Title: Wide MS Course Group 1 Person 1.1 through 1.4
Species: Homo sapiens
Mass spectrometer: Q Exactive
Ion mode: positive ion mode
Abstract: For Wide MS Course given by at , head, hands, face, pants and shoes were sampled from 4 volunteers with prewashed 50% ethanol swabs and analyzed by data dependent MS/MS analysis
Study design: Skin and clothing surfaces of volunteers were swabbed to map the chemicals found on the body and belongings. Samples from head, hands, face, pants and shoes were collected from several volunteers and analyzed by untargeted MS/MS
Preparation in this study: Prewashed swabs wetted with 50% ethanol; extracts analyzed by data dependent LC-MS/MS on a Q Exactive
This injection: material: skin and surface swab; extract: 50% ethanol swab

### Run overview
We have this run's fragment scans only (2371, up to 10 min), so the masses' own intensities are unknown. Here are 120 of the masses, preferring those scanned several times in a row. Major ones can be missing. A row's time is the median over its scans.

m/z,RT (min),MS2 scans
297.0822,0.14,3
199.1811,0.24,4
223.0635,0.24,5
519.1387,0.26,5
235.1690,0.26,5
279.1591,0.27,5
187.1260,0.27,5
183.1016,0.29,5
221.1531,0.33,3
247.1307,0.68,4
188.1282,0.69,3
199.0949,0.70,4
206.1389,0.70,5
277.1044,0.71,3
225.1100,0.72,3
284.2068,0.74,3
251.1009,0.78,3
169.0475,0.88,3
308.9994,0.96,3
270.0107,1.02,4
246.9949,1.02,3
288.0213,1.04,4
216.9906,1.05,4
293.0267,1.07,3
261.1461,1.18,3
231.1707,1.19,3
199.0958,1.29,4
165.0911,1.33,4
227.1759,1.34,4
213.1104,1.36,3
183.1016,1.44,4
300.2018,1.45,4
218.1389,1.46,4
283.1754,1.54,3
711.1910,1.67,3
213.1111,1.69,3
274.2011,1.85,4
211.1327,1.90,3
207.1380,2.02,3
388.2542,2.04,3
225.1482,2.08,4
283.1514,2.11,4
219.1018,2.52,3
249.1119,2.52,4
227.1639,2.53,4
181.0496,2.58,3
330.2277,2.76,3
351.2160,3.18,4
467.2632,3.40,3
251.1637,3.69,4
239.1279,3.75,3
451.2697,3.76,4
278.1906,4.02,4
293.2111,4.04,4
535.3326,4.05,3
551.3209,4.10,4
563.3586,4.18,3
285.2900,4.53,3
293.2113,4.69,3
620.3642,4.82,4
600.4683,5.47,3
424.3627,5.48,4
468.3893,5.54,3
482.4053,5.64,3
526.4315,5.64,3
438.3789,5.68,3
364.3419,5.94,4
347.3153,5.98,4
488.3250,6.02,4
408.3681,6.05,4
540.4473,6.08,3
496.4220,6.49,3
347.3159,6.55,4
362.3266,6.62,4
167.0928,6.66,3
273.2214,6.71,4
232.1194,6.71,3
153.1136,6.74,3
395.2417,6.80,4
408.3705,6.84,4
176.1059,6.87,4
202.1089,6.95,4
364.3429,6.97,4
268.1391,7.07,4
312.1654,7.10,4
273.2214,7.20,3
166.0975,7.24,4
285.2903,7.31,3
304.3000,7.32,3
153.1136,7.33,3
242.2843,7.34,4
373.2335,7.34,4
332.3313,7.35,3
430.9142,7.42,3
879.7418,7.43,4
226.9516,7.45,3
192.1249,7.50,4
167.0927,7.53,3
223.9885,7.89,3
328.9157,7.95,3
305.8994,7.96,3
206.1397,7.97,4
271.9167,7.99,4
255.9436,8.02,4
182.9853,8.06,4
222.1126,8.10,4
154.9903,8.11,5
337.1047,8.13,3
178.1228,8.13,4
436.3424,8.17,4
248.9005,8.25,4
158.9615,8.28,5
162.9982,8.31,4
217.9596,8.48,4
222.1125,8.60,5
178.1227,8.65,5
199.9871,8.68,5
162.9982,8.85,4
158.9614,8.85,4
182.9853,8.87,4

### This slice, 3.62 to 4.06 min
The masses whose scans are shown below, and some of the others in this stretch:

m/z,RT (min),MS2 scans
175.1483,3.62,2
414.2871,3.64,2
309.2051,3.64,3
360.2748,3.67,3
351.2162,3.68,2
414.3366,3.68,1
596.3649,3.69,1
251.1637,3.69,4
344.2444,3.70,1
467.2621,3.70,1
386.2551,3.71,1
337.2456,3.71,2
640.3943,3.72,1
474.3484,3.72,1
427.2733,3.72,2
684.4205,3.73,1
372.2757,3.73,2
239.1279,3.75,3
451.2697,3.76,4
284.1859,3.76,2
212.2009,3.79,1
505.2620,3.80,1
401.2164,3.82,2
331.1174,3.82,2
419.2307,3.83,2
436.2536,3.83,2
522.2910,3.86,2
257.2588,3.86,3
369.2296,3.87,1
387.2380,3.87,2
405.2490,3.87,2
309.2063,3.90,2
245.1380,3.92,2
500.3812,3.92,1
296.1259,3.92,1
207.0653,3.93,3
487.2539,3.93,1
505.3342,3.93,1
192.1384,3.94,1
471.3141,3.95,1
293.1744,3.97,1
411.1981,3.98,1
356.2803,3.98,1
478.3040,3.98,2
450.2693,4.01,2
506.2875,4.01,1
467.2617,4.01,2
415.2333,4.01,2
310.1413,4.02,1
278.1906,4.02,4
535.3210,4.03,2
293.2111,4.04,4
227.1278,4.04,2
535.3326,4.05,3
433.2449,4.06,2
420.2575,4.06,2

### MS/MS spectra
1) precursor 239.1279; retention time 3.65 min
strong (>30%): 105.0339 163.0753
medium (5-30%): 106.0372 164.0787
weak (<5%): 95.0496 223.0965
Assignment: Likely formula C13H18O4 ([M+H]+, ion C13H19O4+). Likely class: Benzene and substituted derivatives.
Peak assignments: 105.0339 = C7H5O+; 163.0753 = C10H11O2+

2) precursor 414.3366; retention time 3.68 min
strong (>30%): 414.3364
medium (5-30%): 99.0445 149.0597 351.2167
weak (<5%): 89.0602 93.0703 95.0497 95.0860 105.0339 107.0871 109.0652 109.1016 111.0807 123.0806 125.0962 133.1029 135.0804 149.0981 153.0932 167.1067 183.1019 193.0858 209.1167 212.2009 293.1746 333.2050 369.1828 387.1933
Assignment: By mass alone: 135.0804 C9H11O+, 125.0962 C8H13O+, 123.0806 C8H11O+, 111.0807 C7H11O+, 109.1016 C8H13+, 109.0652 C7H9O+, 99.0445 C5H7O2+, 95.0860 C7H11+, 95.0497 C6H7O+, 93.0703 C7H9+, 89.0602 C4H9O2+.

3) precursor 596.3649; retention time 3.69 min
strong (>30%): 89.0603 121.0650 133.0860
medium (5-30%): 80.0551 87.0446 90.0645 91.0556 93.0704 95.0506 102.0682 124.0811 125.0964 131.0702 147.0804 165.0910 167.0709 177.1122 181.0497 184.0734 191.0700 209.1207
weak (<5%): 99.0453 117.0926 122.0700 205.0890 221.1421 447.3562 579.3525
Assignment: [M+NH4]+ of C28H50O12, probably OCCOCCOCCOCCOCCOCCOCCOCCOCCOCCOCCOc1ccccc1. Likely class: Phenol ethers.
Structure candidates for C28H50O12 [M+NH4]+, most likely first: OCCOCCOCCOCCOCCOCCOCCOCCOCCOCCOCCOc1ccccc1, p=73%; something else, p=27%
Peak assignments: 87.0446 = C4H7O2+; 89.0603 = C4H9O2+ (piece *CCOCCO); 93.0704 = C7H9+; 121.0650 = C8H9O+ (piece *CCOc1ccccc1); 125.0964 = C8H13O+; 131.0702 = C6H11O3+; 133.0860 = C6H13O3+ (piece *CCOCCOCCO); 147.0804 = C10H11O+; 165.0910 = C10H13O2+ (piece *CCOCCOc1ccccc1); 167.0709 = C9H11O3+; 177.1122 = C8H17O4+ (piece *CCOCCOCCOCCO); 181.0497 = C9H9O4+; 191.0700 = C11H11O3+

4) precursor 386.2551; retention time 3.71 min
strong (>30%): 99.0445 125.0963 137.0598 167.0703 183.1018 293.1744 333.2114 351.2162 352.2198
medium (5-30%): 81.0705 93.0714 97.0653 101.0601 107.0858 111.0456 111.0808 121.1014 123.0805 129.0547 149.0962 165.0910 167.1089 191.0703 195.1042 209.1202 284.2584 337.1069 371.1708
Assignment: By mass alone: 149.0962 C10H13O+, 129.0547 C6H9O3+, 125.0963 C8H13O+, 123.0805 C8H11O+, 121.1014 C9H13+, 111.0808 C7H11O+, 107.0858 C8H11+, 101.0601 C5H9O2+, 99.0445 C5H7O2+, 97.0653 C6H9O+, 81.0705 C6H9+. Formula candidates: C20H36NO6+ 0.14.

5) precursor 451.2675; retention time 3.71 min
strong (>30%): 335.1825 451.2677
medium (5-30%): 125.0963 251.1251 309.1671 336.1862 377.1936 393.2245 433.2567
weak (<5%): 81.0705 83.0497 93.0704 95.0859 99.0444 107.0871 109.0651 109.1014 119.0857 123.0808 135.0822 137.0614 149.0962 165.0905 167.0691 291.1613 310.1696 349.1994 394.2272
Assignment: Neutral losses: H2O to 433.2567. By mass alone: 149.0962 C10H13O+, 125.0963 C8H13O+, 123.0808 C8H11O+, 119.0857 C9H11+, 109.1014 C8H13+, 109.0651 C7H9O+, 99.0444 C5H7O2+, 95.0859 C7H11+, 93.0704 C7H9+, 83.0497 C5H7O+, 81.0705 C6H9+. Formula candidates: C23H40NaO7+ 0.34.

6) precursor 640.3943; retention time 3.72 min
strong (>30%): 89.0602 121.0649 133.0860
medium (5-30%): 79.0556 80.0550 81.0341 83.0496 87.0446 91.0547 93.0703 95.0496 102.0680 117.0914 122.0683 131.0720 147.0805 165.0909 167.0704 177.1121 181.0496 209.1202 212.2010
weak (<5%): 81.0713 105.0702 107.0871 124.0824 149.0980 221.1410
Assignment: By mass alone: 133.0860 C6H13O3+, 121.0649 C8H9O+, 117.0914 C6H13O2+, 95.0496 C6H7O+, 93.0703 C7H9+, 91.0547 C7H7+, 89.0602 C4H9O2+, 87.0446 C4H7O2+, 83.0496 C5H7O+, 81.0341 C5H5O+.

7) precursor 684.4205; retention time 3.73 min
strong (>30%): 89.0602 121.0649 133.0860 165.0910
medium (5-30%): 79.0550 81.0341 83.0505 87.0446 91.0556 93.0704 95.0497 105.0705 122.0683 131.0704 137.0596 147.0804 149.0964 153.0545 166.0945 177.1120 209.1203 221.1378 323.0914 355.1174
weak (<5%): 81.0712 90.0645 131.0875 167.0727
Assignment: Tentatively OCCOCCOCCOCCOCCOCCOCCOCCOCCOCCOCCOCCOCCOc1ccccc1 (C32H58O14, [M+NH4]+). Likely class: Phenol ethers.
Structure candidates for C32H58O14 [M+NH4]+, most likely first: OCCOCCOCCOCCOCCOCCOCCOCCOCCOCCOCCOCCOCCOc1ccccc1, p=58%; something else, p=42%
Peak assignments: 79.0550 = C6H7+; 81.0341 = C5H5O+; 87.0446 = C4H7O2+; 89.0602 = C4H9O2+; 93.0704 = C7H9+; 95.0497 = C6H7O+; 105.0705 = C8H9+; 121.0649 = C8H9O+; 131.0704 = C6H11O3+; 133.0860 = C6H13O3+; 137.0596 = C8H9O2+; 147.0804 = C10H11O+; 149.0964 = C10H13O+; 153.0545 = C8H9O3+; 165.0910 = C10H13O2+; 177.1120 = C8H17O4+; 209.1203 = C15H15N+•; 221.1378 = C10H21O5+; 323.0914 = C19H15O5+; 355.1174 = C20H19O6+

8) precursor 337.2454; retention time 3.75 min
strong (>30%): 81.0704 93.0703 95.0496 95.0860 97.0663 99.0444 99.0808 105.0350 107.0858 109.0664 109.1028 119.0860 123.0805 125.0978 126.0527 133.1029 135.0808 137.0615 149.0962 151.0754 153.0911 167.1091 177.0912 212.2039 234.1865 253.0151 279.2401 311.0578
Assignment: Ion formula probably C17H34N2NaO3+. This ion alone may not settle the call.

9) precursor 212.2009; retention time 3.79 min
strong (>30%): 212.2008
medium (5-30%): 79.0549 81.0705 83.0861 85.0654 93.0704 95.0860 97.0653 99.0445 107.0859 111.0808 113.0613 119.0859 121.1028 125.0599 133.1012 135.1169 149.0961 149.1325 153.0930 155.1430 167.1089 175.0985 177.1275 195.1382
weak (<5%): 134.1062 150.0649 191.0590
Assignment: Ion formula C13H26NO+; adduct and structure open.

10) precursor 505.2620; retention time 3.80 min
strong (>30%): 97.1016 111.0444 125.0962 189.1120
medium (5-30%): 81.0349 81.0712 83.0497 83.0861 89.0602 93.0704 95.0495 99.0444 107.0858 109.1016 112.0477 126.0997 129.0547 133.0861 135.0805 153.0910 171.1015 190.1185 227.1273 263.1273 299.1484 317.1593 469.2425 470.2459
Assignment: Ion formula probably C22H42NaO11+. The call may need more than this one scan.
Structure candidates for C22H42O11 [M+Na]+, most likely first: C=CCOCCOCCOCCOCCOCCOCCOCCOCCOCCC(=O)O, p=25%; O=C(O)CCOCCOCCOCCOCCOCCOCCOCCOC1CCCCO1, p=3%; something else, p=72%
Peak assignments: 83.0497 = C5H7O+; 83.0861 = C6H11+; 89.0602 = C4H9O2+; 93.0704 = C7H9+; 95.0495 = C6H7O+; 97.1016 = C7H13+; 99.0444 = C5H7O2+; 107.0858 = C8H11+; 109.1016 = C8H13+; 111.0444 = C6H7O2+; 125.0962 = C8H13O+; 129.0547 = C6H9O3+; 133.0861 = C6H13O3+; 135.0805 = C9H11O+; 153.0910 = C9H13O2+; 171.1015 = C9H15O3+; 189.1120 = C9H17O4+; 227.1273 = C12H19O4+; 263.1273 = C15H19O4+; 317.1593 = C15H25O7+

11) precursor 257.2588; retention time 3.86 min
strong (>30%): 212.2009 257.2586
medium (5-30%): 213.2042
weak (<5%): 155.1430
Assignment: [M+H]+ of C15H32N2O, probably N-[3-(dimethylamino)propyl]decanamide, CCCCCCCCCC(=O)NCCCN(C)C. Likely class: Fatty Acyls.
Structure candidates for C15H32N2O [M+H]+, most likely first: N-[3-(dimethylamino)propyl]decanamide, CCCCCCCCCC(=O)NCCCN(C)C, p=79%; something else, p=21%
Peak assignments: 155.1430 = C10H19O+ (piece *C(=O)CCCCCCCCC); 212.2009 = C13H26NO+; 257.2586 = C15H33N2O+ precursor

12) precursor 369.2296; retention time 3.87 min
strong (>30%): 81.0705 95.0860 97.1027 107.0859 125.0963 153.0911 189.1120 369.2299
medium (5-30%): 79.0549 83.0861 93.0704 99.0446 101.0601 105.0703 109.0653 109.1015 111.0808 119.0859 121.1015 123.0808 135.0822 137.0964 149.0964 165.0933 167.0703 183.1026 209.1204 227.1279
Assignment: By mass alone: 149.0964 C10H13O+, 137.0964 C9H13O+, 125.0963 C8H13O+, 123.0808 C8H11O+, 121.1015 C9H13+, 119.0859 C9H11+, 111.0808 C7H11O+, 109.1015 C8H13+, 109.0653 C7H9O+, 107.0859 C8H11+, 105.0703 C8H9+, 101.0601 C5H9O2+, 99.0446 C5H7O2+, 95.0860 C7H11+, 93.0704 C7H9+, 83.0861 C6H11+, 81.0705 C6H9+, 79.0549 C6H7+.

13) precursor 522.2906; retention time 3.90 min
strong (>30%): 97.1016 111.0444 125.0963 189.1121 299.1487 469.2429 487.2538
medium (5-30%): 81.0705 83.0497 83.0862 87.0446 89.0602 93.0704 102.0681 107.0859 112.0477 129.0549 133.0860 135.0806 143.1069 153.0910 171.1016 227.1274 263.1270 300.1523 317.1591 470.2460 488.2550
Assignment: Likely formula C24H40O11 ([M+NH4]+, ion C24H44NO11+).
Peak assignments: 81.0705 = C6H9+; 83.0497 = C5H7O+; 83.0862 = C6H11+; 87.0446 = C4H7O2+; 89.0602 = C4H9O2+; 93.0704 = C7H9+; 97.1016 = C7H13+; 107.0859 = C8H11+; 111.0444 = C6H7O2+; 125.0963 = C8H13O+; 129.0549 = C6H9O3+; 133.0860 = C6H13O3+; 135.0806 = C9H11O+; 143.1069 = C8H15O2+; 153.0910 = C9H13O2+; 171.1016 = C9H15O3+; 189.1121 = C9H17O4+; 227.1274 = C12H19O4+; 263.1270 = C15H19O4+; 299.1487 = C15H23O6+; 317.1591 = C15H25O7+; 469.2429 = C24H37O9+; 487.2538 = C24H39O10+

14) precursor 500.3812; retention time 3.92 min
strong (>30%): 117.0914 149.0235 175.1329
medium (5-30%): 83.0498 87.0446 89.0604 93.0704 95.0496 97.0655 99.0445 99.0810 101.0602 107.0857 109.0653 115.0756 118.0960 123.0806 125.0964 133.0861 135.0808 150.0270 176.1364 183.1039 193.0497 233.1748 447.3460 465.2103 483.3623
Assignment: Ion formula probably C24H54NO9+. This scan alone may not settle the call.
Structure candidates for C24H50O9 [M+NH4]+, most likely first: PPG (8), CC(O)COC(C)COC(C)COC(C)COC(C)COC(C)COC(C)COC(C)CO, p=14%; CC(O)COC(C)COC(C)COC(C)COCC(C)OCC(C)OCC(C)OCC(C)O, p=3%; something else, p=83%
Peak assignments: 83.0498 = C5H7O+; 87.0446 = C4H7O2+; 89.0604 = C4H9O2+; 93.0704 = C7H9+; 95.0496 = C6H7O+; 97.0655 = C6H9O+; 99.0445 = C5H7O2+; 99.0810 = C6H11O+; 101.0602 = C5H9O2+; 107.0857 = C8H11+; 109.0653 = C7H9O+; 115.0756 = C6H11O2+; 117.0914 = C6H13O2+; 123.0806 = C8H11O+; 125.0964 = C8H13O+; 133.0861 = C6H13O3+; 135.0808 = C9H11O+; 149.0235 = C8H5O3+; 175.1329 = C9H19O3+; 233.1748 = C12H25O4+

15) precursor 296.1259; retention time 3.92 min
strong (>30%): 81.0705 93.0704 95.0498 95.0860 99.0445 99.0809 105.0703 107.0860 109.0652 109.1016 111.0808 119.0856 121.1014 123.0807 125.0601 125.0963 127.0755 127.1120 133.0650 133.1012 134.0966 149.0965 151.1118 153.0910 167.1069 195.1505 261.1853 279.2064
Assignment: By mass alone: 167.1069 C10H15O2+, 151.1118 C10H15O+, 149.0965 C10H13O+, 134.0966 C9H12N+, 133.1012 C10H13+, 127.1120 C8H15O+, 127.0755 C7H11O2+, 125.0963 C8H13O+, 125.0601 C7H9O2+, 123.0807 C8H11O+, 121.1014 C9H13+, 119.0856 C9H11+, 111.0808 C7H11O+, 109.1016 C8H13+, 109.0652 C7H9O+, 107.0860 C8H11+, 105.0703 C8H9+, 99.0809 C6H11O+, 99.0445 C5H7O2+, 95.0860 C7H11+, 95.0498 C6H7O+, 93.0704 C7H9+, 81.0705 C6H9+.

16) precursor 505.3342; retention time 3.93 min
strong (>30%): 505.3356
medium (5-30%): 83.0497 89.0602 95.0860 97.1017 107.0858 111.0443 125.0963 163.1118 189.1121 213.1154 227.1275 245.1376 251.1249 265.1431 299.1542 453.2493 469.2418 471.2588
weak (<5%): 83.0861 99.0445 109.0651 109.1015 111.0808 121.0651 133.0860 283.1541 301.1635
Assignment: Ion formula probably C24H50NaO9+. This ion alone may not settle the call.
Peak assignments: 83.0497 = C5H7O+; 83.0861 = C6H11+; 89.0602 = C4H9O2+; 95.0860 = C7H11+; 97.1017 = C7H13+; 99.0445 = C5H7O2+; 107.0858 = C8H11+; 109.0651 = C7H9O+; 109.1015 = C8H13+; 111.0443 = C6H7O2+; 111.0808 = C7H11O+; 121.0651 = C8H9O+; 125.0963 = C8H13O+; 133.0860 = C6H13O3+; 163.1118 = C11H15O+; 189.1121 = C9H17O4+; 227.1275 = C12H19O4+; 245.1376 = C12H21O5+; 265.1431 = C15H21O4+; 301.1635 = C13H26NaO6+; 505.3356 = C24H50NaO9+ precursor

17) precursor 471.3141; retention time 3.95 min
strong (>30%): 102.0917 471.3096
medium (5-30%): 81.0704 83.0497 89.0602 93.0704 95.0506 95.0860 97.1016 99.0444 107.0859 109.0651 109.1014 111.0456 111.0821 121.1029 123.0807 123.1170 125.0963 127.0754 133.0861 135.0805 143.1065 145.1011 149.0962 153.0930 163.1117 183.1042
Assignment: By mass alone: 163.1117 C11H15O+, 149.0962 C10H13O+, 145.1011 C11H13+, 143.1065 C8H15O2+, 135.0805 C9H11O+, 133.0861 C6H13O3+, 127.0754 C7H11O2+, 125.0963 C8H13O+, 123.1170 C9H15+, 123.0807 C8H11O+, 109.1014 C8H13+, 109.0651 C7H9O+, 107.0859 C8H11+, 102.0917 C5H12NO+, 99.0444 C5H7O2+, 97.1016 C7H13+, 95.0860 C7H11+, 93.0704 C7H9+, 89.0602 C4H9O2+, 83.0497 C5H7O+, 81.0704 C6H9+.

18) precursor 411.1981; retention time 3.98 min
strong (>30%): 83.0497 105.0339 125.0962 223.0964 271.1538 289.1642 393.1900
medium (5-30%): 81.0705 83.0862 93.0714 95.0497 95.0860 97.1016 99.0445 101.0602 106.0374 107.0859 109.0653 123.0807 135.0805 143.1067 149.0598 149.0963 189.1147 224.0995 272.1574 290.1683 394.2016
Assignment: Ion formula probably C19H32NaO8+. The call may need more than this one scan.
Peak assignments: 81.0705 = C6H9+; 83.0497 = C5H7O+; 83.0862 = C6H11+; 95.0497 = C6H7O+; 95.0860 = C7H11+; 97.1016 = C7H13+; 99.0445 = C5H7O2+; 101.0602 = C5H9O2+; 105.0339 = C7H5O+; 107.0859 = C8H11+; 109.0653 = C7H9O+; 123.0807 = C8H11O+; 125.0962 = C8H13O+; 135.0805 = C9H11O+; 143.1067 = C8H15O2+; 149.0598 = C9H9O2+; 149.0963 = C10H13O+; 223.0964 = C12H15O4+; 271.1538 = C14H23O5+; 289.1642 = C14H25O6+; 393.1900 = C19H30NaO7+

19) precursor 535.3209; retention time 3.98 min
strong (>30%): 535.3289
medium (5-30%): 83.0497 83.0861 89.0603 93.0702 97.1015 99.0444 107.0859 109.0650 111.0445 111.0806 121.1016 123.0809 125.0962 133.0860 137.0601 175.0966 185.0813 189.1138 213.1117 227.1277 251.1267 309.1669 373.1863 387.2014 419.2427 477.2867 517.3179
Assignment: By mass alone: 137.0601 C8H9O2+, 133.0860 C6H13O3+, 125.0962 C8H13O+, 123.0809 C8H11O+, 121.1016 C9H13+, 111.0806 C7H11O+, 111.0445 C6H7O2+, 109.0650 C7H9O+, 107.0859 C8H11+, 99.0444 C5H7O2+, 97.1015 C7H13+, 93.0702 C7H9+, 89.0603 C4H9O2+, 83.0861 C6H11+, 83.0497 C5H7O+.

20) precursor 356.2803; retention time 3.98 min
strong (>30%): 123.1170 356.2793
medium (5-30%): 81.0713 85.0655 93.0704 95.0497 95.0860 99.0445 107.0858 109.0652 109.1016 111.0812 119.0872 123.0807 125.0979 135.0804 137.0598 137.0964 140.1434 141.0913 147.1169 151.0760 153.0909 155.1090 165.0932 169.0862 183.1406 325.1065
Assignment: Likely formula C20H37NO4 ([M+H]+, ion C20H38NO4+). This scan alone may not settle the call.
Structure candidates for C20H37NO4 [M+H]+, most likely first: COC(=O)CCCCCCCCC(=O)OC1CC(C)(C)NC(C)(C)C1 (in silico), p=14%; something else, p=86%
Peak assignments: 85.0655 = C5H9O+; 93.0704 = C7H9+; 95.0497 = C6H7O+; 95.0860 = C7H11+; 99.0445 = C5H7O2+; 107.0858 = C8H11+; 109.0652 = C7H9O+; 109.1016 = C8H13+; 111.0812 = C7H11O+; 123.0807 = C8H11O+; 123.1170 = C9H15+; 135.0804 = C9H11O+; 137.0598 = C8H9O2+; 137.0964 = C9H13O+; 140.1434 = C9H18N+; 141.0913 = C8H13O2+; 147.1169 = C11H15+; 151.0760 = C9H11O2+; 153.0909 = C9H13O2+; 169.0862 = C9H13O3+; 356.2793 = C20H38NO4+ precursor

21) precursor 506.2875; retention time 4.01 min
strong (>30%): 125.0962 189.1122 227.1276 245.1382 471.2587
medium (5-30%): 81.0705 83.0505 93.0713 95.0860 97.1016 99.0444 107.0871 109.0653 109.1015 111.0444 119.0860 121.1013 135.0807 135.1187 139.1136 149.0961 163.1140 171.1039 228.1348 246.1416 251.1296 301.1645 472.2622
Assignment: By mass alone: 149.0961 C10H13O+, 135.0807 C9H11O+, 125.0962 C8H13O+, 121.1013 C9H13+, 119.0860 C9H11+, 111.0444 C6H7O2+, 109.1015 C8H13+, 109.0653 C7H9O+, 99.0444 C5H7O2+, 97.1016 C7H13+, 95.0860 C7H11+, 81.0705 C6H9+.

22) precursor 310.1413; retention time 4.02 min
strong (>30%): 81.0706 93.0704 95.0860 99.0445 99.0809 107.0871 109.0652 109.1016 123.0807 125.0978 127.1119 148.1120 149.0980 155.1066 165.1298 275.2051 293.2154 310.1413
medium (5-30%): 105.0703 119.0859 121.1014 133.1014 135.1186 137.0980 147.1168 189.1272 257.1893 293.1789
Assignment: By mass alone: 155.1066 C9H15O2+, 148.1120 C10H14N+, 147.1168 C11H15+, 133.1014 C10H13+, 127.1119 C8H15O+, 123.0807 C8H11O+, 121.1014 C9H13+, 119.0859 C9H11+, 109.1016 C8H13+, 109.0652 C7H9O+, 105.0703 C8H9+, 99.0809 C6H11O+, 99.0445 C5H7O2+, 95.0860 C7H11+, 93.0704 C7H9+, 81.0706 C6H9+.

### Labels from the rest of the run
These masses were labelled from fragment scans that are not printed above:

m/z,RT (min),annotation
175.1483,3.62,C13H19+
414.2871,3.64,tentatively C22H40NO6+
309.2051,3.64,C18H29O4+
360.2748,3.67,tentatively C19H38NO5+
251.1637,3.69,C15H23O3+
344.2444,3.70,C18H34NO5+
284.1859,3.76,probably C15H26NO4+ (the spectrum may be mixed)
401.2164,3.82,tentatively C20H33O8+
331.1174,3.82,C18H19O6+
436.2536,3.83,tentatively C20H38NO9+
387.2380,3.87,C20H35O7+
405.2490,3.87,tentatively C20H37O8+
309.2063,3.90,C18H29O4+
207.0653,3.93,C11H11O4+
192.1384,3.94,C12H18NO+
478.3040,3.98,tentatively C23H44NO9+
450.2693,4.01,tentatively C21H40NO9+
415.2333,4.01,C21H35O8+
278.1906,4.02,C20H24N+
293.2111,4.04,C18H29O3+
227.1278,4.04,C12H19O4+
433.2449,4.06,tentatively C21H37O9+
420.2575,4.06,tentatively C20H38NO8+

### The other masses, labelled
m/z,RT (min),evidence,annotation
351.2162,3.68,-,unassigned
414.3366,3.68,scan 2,unassigned
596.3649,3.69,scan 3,"likely OCCOCCOCCOCCOCCOCCOCCOCCOCCOCCOCCOc1ccccc1, C28H50O12 [M+NH4]+, usually a lab contaminant"
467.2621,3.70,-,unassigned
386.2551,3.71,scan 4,unassigned
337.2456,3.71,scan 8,tentatively C17H34N2NaO3+
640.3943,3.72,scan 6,unassigned
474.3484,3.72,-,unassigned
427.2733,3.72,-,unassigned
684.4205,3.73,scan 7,"tentatively OCCOCCOCCOCCOCCOCCOCCOCCOCCOCCOCCOCCOCCOc1ccccc1, C32H58O14 [M+NH4]+, usually a lab contaminant"
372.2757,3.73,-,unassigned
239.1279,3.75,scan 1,probably C13H18O4 [M+H]+
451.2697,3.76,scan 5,unassigned
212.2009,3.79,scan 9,probably C13H26NO+
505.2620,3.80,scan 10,tentatively C22H42NaO11+
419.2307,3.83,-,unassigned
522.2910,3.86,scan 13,probably C24H40O11 [M+NH4]+
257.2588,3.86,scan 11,"likely N-[3-(dimethylamino)propyl]decanamide, C15H32N2O [M+H]+, usually a lab contaminant"
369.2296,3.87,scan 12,unassigned
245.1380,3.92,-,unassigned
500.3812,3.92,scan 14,tentatively C24H54NO9+
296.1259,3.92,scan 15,unassigned
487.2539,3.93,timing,probably [M+H-H2O]+ of the molecule that gives 522.2910 (C24H40O11)
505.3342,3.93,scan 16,tentatively C24H50NaO9+
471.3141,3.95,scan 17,unassigned
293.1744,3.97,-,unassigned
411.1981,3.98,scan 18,tentatively C19H32NaO8+
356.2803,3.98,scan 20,probably C20H37NO4 [M+H]+
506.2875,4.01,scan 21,unassigned
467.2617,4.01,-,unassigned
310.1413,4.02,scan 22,unassigned
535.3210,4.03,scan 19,unassigned
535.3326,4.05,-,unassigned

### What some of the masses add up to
- At 3.86 min, 2 masses probably come from one molecule, C24H40O11: 522.2910 [M+NH4]+ and 487.2539 [M+H-H2O]+.